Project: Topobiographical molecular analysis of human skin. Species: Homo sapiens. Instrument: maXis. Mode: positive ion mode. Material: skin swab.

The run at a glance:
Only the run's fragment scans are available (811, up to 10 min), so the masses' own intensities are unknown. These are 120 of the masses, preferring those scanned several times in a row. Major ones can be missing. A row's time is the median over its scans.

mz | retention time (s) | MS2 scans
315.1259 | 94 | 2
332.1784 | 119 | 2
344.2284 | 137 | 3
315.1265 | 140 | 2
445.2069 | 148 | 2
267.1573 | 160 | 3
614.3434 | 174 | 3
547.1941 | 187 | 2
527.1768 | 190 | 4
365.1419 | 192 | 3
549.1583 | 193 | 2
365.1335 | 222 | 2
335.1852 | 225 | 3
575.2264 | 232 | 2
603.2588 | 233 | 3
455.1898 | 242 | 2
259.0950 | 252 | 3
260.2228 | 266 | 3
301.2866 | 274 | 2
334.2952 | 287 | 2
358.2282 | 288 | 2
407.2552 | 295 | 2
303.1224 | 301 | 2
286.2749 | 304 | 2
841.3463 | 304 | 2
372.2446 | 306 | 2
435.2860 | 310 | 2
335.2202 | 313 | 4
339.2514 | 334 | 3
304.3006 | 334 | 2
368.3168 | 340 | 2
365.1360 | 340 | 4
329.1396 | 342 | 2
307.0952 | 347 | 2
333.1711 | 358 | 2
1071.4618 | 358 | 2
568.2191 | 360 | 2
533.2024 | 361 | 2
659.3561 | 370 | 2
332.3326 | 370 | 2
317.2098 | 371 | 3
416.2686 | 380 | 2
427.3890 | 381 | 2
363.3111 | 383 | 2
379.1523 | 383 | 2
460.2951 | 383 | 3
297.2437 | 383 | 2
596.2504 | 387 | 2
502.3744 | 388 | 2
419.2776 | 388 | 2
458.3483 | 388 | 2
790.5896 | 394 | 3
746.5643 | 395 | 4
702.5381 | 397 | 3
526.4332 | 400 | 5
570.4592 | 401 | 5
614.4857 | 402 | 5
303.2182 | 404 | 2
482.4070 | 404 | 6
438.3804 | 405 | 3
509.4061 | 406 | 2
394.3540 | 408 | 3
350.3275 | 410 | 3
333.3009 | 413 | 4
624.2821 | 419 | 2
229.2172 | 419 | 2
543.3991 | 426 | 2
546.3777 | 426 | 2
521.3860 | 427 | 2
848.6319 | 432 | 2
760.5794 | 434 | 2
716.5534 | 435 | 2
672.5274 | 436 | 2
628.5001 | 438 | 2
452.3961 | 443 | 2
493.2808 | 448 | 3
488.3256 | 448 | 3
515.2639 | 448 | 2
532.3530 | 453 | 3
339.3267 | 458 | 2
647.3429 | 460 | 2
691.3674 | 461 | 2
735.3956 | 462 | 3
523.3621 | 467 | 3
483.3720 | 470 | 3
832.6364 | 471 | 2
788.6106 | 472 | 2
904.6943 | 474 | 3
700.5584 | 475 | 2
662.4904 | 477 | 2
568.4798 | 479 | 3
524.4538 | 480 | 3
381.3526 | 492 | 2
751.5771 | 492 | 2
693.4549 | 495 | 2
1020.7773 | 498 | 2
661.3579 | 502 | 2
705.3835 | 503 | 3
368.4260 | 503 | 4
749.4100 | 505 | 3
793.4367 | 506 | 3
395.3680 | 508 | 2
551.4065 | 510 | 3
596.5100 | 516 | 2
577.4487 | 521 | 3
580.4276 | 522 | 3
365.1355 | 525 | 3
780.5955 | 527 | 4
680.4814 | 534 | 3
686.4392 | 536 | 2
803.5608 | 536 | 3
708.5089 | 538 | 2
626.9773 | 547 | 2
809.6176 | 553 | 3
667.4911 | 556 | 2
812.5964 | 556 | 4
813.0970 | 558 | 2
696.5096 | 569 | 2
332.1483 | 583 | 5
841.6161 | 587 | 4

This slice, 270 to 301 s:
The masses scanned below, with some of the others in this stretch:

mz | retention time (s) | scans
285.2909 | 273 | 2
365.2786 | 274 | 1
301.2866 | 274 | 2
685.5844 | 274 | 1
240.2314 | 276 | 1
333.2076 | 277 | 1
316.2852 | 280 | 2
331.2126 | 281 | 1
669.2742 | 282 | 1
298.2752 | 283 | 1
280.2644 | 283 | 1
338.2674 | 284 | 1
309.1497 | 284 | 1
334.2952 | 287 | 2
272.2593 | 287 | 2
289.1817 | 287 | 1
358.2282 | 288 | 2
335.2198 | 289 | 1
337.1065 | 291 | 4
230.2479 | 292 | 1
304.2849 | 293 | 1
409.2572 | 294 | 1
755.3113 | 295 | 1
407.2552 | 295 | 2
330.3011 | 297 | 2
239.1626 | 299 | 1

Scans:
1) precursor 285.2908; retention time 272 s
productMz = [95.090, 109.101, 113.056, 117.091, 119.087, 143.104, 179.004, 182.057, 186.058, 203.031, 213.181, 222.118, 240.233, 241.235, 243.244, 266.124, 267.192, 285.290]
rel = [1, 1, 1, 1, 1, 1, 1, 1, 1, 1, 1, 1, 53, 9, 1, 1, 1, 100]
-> Tentative composition C17H37N2O+.
Annotated peaks:
240.233 = C15H30NO+
285.290 = C17H37N2O+ precursor
Candidates for C17H36N2O [M+H]+, with the chance of each:
N-[2-(dimethylamino)ethyl]tridecanamide, CCCCCCCCCCCCC(=O)NCCN(C)C 0.16
N-[3-(Dimethylamino)propyl]dodecanamide, CCCCCCCCCCCC(=O)NCCCN(C)C 0.09
N-[3-(ethylamino)propyl]dodecanamide, CCCCCCCCCCCC(=O)NCCCNCC 0.03
none of these 0.72

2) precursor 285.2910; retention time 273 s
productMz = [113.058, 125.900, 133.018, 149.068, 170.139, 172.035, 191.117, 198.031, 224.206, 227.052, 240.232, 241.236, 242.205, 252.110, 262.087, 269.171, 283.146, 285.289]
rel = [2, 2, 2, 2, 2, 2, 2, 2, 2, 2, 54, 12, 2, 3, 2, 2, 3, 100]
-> Tentative composition C17H37N2O+. This scan alone may not settle the call.
Annotated peaks:
240.232 = C15H30NO+
285.289 = C17H37N2O+ precursor
Candidates for C17H36N2O [M+H]+, with the chance of each:
N-[2-(dimethylamino)ethyl]tridecanamide, CCCCCCCCCCCCC(=O)NCCN(C)C 0.09
N-[3-(Dimethylamino)propyl]dodecanamide, CCCCCCCCCCCC(=O)NCCCN(C)C 0.08
N-[3-(ethylamino)propyl]dodecanamide, CCCCCCCCCCCC(=O)NCCCNCC 0.04
none of these 0.79

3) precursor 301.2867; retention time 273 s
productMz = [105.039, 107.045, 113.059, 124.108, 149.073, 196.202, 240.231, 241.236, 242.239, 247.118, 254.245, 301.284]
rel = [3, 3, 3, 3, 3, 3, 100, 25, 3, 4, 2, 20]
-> Tentatively lauramidopropyl dimethylamine oxide, CCCCCCCCCCCC(=O)NCCC[N+](C)(C)[O-] or a related isomer (C17H36N2O2, [M+H]+).
Annotated peaks:
240.231 = C15H30NO+
301.284 = C17H37N2O2+ precursor

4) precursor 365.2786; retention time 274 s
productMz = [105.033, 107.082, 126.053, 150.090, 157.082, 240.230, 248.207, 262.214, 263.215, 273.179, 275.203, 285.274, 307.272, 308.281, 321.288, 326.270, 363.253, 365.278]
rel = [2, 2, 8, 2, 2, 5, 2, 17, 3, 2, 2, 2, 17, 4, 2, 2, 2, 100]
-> Tentatively Lauramidopropyl betaine, CCCCCCCCCCCC(=O)NCCC[N+](C)(C)CC(=O)[O-] or a related isomer (C19H38N2O3, [M+Na]+).
Annotated peaks:
105.033 = C7H5O+
157.082 = C6H14NaO3+
240.230 = C15H30NO+
285.274 = C18H37O2+
321.288 = C18H38N2NaO+
326.270 = C19H36NO3+
365.278 = C19H38N2NaO3+ precursor

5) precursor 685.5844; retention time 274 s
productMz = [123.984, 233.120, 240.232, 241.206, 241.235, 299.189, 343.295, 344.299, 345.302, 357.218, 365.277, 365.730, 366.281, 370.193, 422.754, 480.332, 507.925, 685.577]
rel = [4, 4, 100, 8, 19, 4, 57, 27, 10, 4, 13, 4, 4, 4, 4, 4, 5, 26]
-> Comes out with scan 4, and together they fit one molecule, C19H38N2O3, as [M+Na]+ there and [2M+H]+ here. [2M+H]+ of C19H38N2O3; probably Lauramidopropyl betaine, CCCCCCCCCCCC(=O)NCCC[N+](C)(C)CC(=O)[O-] or a near isomer. Another ion of the same compound would help confirm this.
Annotated peaks:
240.232 = C15H30NO+
299.189 = C10H27N4O6+
685.577 = C38H77N4O6+ precursor

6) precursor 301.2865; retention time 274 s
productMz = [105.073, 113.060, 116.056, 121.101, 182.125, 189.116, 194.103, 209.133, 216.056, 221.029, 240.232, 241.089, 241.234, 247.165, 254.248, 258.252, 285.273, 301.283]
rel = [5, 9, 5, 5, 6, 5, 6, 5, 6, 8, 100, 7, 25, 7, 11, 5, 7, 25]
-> Tentative composition C17H37N2O2+.
Annotated peaks:
113.060 = C6H9O2+
121.101 = C9H13+
240.232 = C15H30NO+
254.248 = C16H32NO+
301.283 = C17H37N2O2+ precursor
Candidates for C17H36N2O2 [M+H]+, with the chance of each:
lauramidopropyl dimethylamine oxide, CCCCCCCCCCCC(=O)NCCC[N+](C)(C)[O-] 0.48
none of these 0.52

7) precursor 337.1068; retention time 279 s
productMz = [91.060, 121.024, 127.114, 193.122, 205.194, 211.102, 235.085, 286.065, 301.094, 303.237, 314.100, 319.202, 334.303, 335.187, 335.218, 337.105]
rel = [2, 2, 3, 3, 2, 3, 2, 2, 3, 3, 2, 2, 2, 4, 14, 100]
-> Tentative composition C18H18NaO5+. Another ion of the same compound would help confirm this.

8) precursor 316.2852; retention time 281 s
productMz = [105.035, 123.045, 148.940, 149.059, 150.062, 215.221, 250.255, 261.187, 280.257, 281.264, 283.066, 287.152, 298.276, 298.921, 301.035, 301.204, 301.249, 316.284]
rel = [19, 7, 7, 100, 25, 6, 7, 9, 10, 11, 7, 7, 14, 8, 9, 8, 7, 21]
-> Tentative composition C18H38NO3+.

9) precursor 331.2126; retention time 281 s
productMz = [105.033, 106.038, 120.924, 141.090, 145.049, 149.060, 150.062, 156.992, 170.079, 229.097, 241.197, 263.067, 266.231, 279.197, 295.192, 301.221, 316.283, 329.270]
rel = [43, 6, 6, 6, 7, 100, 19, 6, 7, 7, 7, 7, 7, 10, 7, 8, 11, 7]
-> Tentative composition C17H31O6+. This scan alone may not settle the call.
Annotated peaks:
105.033 = C7H5O+
141.090 = C8H13O2+
145.049 = C6H9O4+
149.060 = C9H9O2+

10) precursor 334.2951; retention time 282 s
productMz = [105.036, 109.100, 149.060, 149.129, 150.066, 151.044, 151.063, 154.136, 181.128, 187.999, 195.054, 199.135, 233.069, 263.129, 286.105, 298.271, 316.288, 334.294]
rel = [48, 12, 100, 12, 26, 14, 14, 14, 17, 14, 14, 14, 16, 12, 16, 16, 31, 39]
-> Tentative composition C18H40NO4+. Another ion of the same compound would help confirm this.

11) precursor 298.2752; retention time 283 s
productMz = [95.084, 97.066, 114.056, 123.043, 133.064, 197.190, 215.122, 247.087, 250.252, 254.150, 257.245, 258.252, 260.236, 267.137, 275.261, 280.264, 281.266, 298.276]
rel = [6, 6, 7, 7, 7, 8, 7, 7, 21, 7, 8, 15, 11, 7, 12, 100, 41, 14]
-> Tentative composition C18H36NO2+.
Annotated peaks:
95.084 = C7H11+
97.066 = C6H9O+
114.056 = C5H8NO2+
197.190 = C13H25O+
250.252 = C17H32N+
257.245 = C16H33O2+
280.264 = C18H34NO+

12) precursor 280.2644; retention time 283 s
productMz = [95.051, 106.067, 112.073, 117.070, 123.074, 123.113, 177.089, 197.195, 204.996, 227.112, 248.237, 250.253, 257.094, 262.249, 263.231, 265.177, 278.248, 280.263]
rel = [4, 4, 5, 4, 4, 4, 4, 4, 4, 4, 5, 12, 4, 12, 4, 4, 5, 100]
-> Tentative composition C18H34NO+. This scan alone may not settle the call.

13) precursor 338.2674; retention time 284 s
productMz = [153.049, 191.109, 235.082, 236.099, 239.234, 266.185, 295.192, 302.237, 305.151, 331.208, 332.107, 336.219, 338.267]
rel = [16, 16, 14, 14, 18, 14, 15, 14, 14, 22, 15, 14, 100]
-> Tentative composition C20H36NO3+. This scan alone may not settle the call.

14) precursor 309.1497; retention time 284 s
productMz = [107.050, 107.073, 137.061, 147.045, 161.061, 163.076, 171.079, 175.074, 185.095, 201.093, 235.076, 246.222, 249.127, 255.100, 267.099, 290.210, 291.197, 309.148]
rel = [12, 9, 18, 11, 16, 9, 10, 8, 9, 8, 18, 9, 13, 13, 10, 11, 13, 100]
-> Tentative composition C20H21O3+.
Annotated peaks:
107.050 = C7H7O+
137.061 = C8H9O2+
147.045 = C9H7O2+
161.061 = C10H9O2+
163.076 = C10H11O2+
171.079 = C12H11O+
175.074 = C11H11O2+
185.095 = C13H13O+
235.076 = C16H11O2+
249.127 = C18H17O+
255.100 = C16H15O3+
267.099 = C17H15O3+
309.148 = C20H21O3+ precursor

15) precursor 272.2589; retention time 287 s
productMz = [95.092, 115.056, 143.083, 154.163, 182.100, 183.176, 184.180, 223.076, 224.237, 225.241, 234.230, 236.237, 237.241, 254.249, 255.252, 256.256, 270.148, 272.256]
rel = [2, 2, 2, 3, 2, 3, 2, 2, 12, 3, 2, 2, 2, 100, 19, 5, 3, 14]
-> Tentative composition C16H34NO2+. This scan alone may not settle the call.
Annotated peaks:
224.237 = C15H30N+
254.249 = C16H32NO+
272.256 = C16H34NO2+ precursor

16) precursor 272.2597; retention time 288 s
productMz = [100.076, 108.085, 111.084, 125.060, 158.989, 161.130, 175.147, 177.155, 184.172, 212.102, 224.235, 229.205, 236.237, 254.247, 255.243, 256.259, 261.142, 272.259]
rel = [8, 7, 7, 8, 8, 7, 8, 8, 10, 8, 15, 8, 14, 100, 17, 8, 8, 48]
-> The ion is C16H34NO2+.
Annotated peaks:
100.076 = C5H10NO+
224.235 = C15H30N+
236.237 = C16H30N+
254.247 = C16H32NO+
272.259 = C16H34NO2+ precursor

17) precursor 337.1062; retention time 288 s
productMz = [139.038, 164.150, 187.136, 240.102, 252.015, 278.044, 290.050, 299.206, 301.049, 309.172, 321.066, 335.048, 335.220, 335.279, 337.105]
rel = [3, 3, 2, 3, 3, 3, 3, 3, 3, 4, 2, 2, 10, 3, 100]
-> Tentative composition C18H18NaO5+. Another ion of the same compound would help confirm this.

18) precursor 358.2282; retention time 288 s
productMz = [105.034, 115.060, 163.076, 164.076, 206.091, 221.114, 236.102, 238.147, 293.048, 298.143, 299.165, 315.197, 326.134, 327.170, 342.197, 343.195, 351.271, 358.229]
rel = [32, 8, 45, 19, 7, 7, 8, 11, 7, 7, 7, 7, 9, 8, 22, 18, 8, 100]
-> Tentative composition C24H28N3+. This scan alone may not settle the call.

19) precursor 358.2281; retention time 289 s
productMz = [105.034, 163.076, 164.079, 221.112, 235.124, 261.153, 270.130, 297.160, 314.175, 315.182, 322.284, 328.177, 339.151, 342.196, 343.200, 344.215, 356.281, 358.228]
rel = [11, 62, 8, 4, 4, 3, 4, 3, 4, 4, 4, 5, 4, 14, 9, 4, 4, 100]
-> Tentative composition C24H28N3+. This scan alone may not settle the call.

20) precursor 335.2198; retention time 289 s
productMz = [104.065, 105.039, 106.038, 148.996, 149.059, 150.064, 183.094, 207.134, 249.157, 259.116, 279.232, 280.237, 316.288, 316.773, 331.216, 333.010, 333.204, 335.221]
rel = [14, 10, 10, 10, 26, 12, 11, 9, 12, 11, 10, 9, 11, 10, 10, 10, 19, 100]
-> Tentative composition C20H31O4+. This scan alone may not settle the call.

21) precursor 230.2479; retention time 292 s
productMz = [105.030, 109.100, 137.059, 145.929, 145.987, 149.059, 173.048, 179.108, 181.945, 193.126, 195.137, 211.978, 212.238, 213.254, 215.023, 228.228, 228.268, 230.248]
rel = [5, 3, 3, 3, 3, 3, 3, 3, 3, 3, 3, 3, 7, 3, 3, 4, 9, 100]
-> Tentative composition C14H32NO+.

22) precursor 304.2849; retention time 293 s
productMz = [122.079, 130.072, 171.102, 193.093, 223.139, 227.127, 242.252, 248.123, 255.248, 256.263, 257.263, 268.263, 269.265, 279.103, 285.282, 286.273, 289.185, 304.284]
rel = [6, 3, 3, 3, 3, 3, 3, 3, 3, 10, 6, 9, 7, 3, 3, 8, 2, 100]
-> Tentative composition C17H38NO3+.

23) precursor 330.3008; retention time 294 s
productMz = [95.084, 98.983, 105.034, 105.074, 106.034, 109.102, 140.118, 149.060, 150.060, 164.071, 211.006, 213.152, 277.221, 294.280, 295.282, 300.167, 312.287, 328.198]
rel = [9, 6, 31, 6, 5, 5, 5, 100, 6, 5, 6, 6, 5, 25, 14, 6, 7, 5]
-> Tentative composition C19H40NO3+.

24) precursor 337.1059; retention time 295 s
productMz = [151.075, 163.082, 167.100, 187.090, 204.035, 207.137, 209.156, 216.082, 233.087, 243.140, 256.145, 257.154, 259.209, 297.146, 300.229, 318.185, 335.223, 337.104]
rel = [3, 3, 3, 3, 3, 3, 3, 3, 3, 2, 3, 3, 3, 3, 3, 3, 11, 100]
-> Tentative composition C18H18NaO5+. Another ion of the same compound would help confirm this.

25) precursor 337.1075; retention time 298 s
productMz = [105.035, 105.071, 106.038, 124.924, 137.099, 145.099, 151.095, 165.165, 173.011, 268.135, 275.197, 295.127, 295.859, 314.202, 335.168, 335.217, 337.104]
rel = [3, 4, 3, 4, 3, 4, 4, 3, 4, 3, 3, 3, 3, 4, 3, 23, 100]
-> Tentative composition C18H18NaO5+. Another ion of the same compound would help confirm this.

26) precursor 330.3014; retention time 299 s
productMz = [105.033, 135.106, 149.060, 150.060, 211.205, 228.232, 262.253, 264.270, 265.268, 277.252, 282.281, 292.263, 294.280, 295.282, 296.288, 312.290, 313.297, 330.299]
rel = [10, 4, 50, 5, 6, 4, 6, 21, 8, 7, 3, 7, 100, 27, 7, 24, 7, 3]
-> C19H40NO3+; most likely C19H39NO3 as [M+H]+. No structure assigned.
Annotated peaks:
211.205 = C14H27O+
262.253 = C18H32N+
264.270 = C18H34N+
277.252 = C19H33O+
294.280 = C19H36NO+
312.290 = C19H38NO2+
330.299 = C19H40NO3+ precursor

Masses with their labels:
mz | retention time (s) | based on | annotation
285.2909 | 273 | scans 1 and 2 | tentatively C17H37N2O+
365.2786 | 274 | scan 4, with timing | probably [M+Na]+ of the molecule that gives 685.5844 (likely Lauramidopropyl betaine or an isomer), usually a lab contaminant
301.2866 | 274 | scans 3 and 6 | tentatively lauramidopropyl dimethylamine oxide or an isomer, C17H36N2O2 [M+H]+, usually a lab contaminant
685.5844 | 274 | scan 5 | likely Lauramidopropyl betaine or an isomer, C19H38N2O3 [2M+H]+, usually a lab contaminant
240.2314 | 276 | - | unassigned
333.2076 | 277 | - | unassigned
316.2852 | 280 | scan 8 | tentatively C18H38NO3+
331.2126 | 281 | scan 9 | tentatively C17H31O6+
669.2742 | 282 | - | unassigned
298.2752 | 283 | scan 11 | tentatively C18H36NO2+
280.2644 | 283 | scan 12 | tentatively C18H34NO+
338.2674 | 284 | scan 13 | tentatively C20H36NO3+
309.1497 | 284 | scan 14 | tentatively C20H21O3+
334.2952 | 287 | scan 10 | tentatively C18H40NO4+
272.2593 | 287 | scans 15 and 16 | tentatively C16H34NO2+
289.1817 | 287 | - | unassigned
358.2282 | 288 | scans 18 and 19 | tentatively C24H28N3+
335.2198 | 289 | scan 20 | tentatively C20H31O4+
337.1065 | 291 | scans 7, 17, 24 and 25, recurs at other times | tentatively C18H18NaO5+ (perhaps background, or a peak's tail)
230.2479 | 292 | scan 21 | tentatively C14H32NO+
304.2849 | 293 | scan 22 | tentatively C17H38NO3+
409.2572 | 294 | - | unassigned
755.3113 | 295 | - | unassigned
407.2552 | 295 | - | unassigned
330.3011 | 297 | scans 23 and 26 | probably C19H39NO3 [M+H]+
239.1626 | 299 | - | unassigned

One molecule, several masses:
- At 274 s, 2 masses probably come from one molecule, likely Lauramidopropyl betaine or an isomer (C19H38N2O3), usually a lab contaminant: 685.5844 [2M+H]+ and 365.2786 [M+Na]+.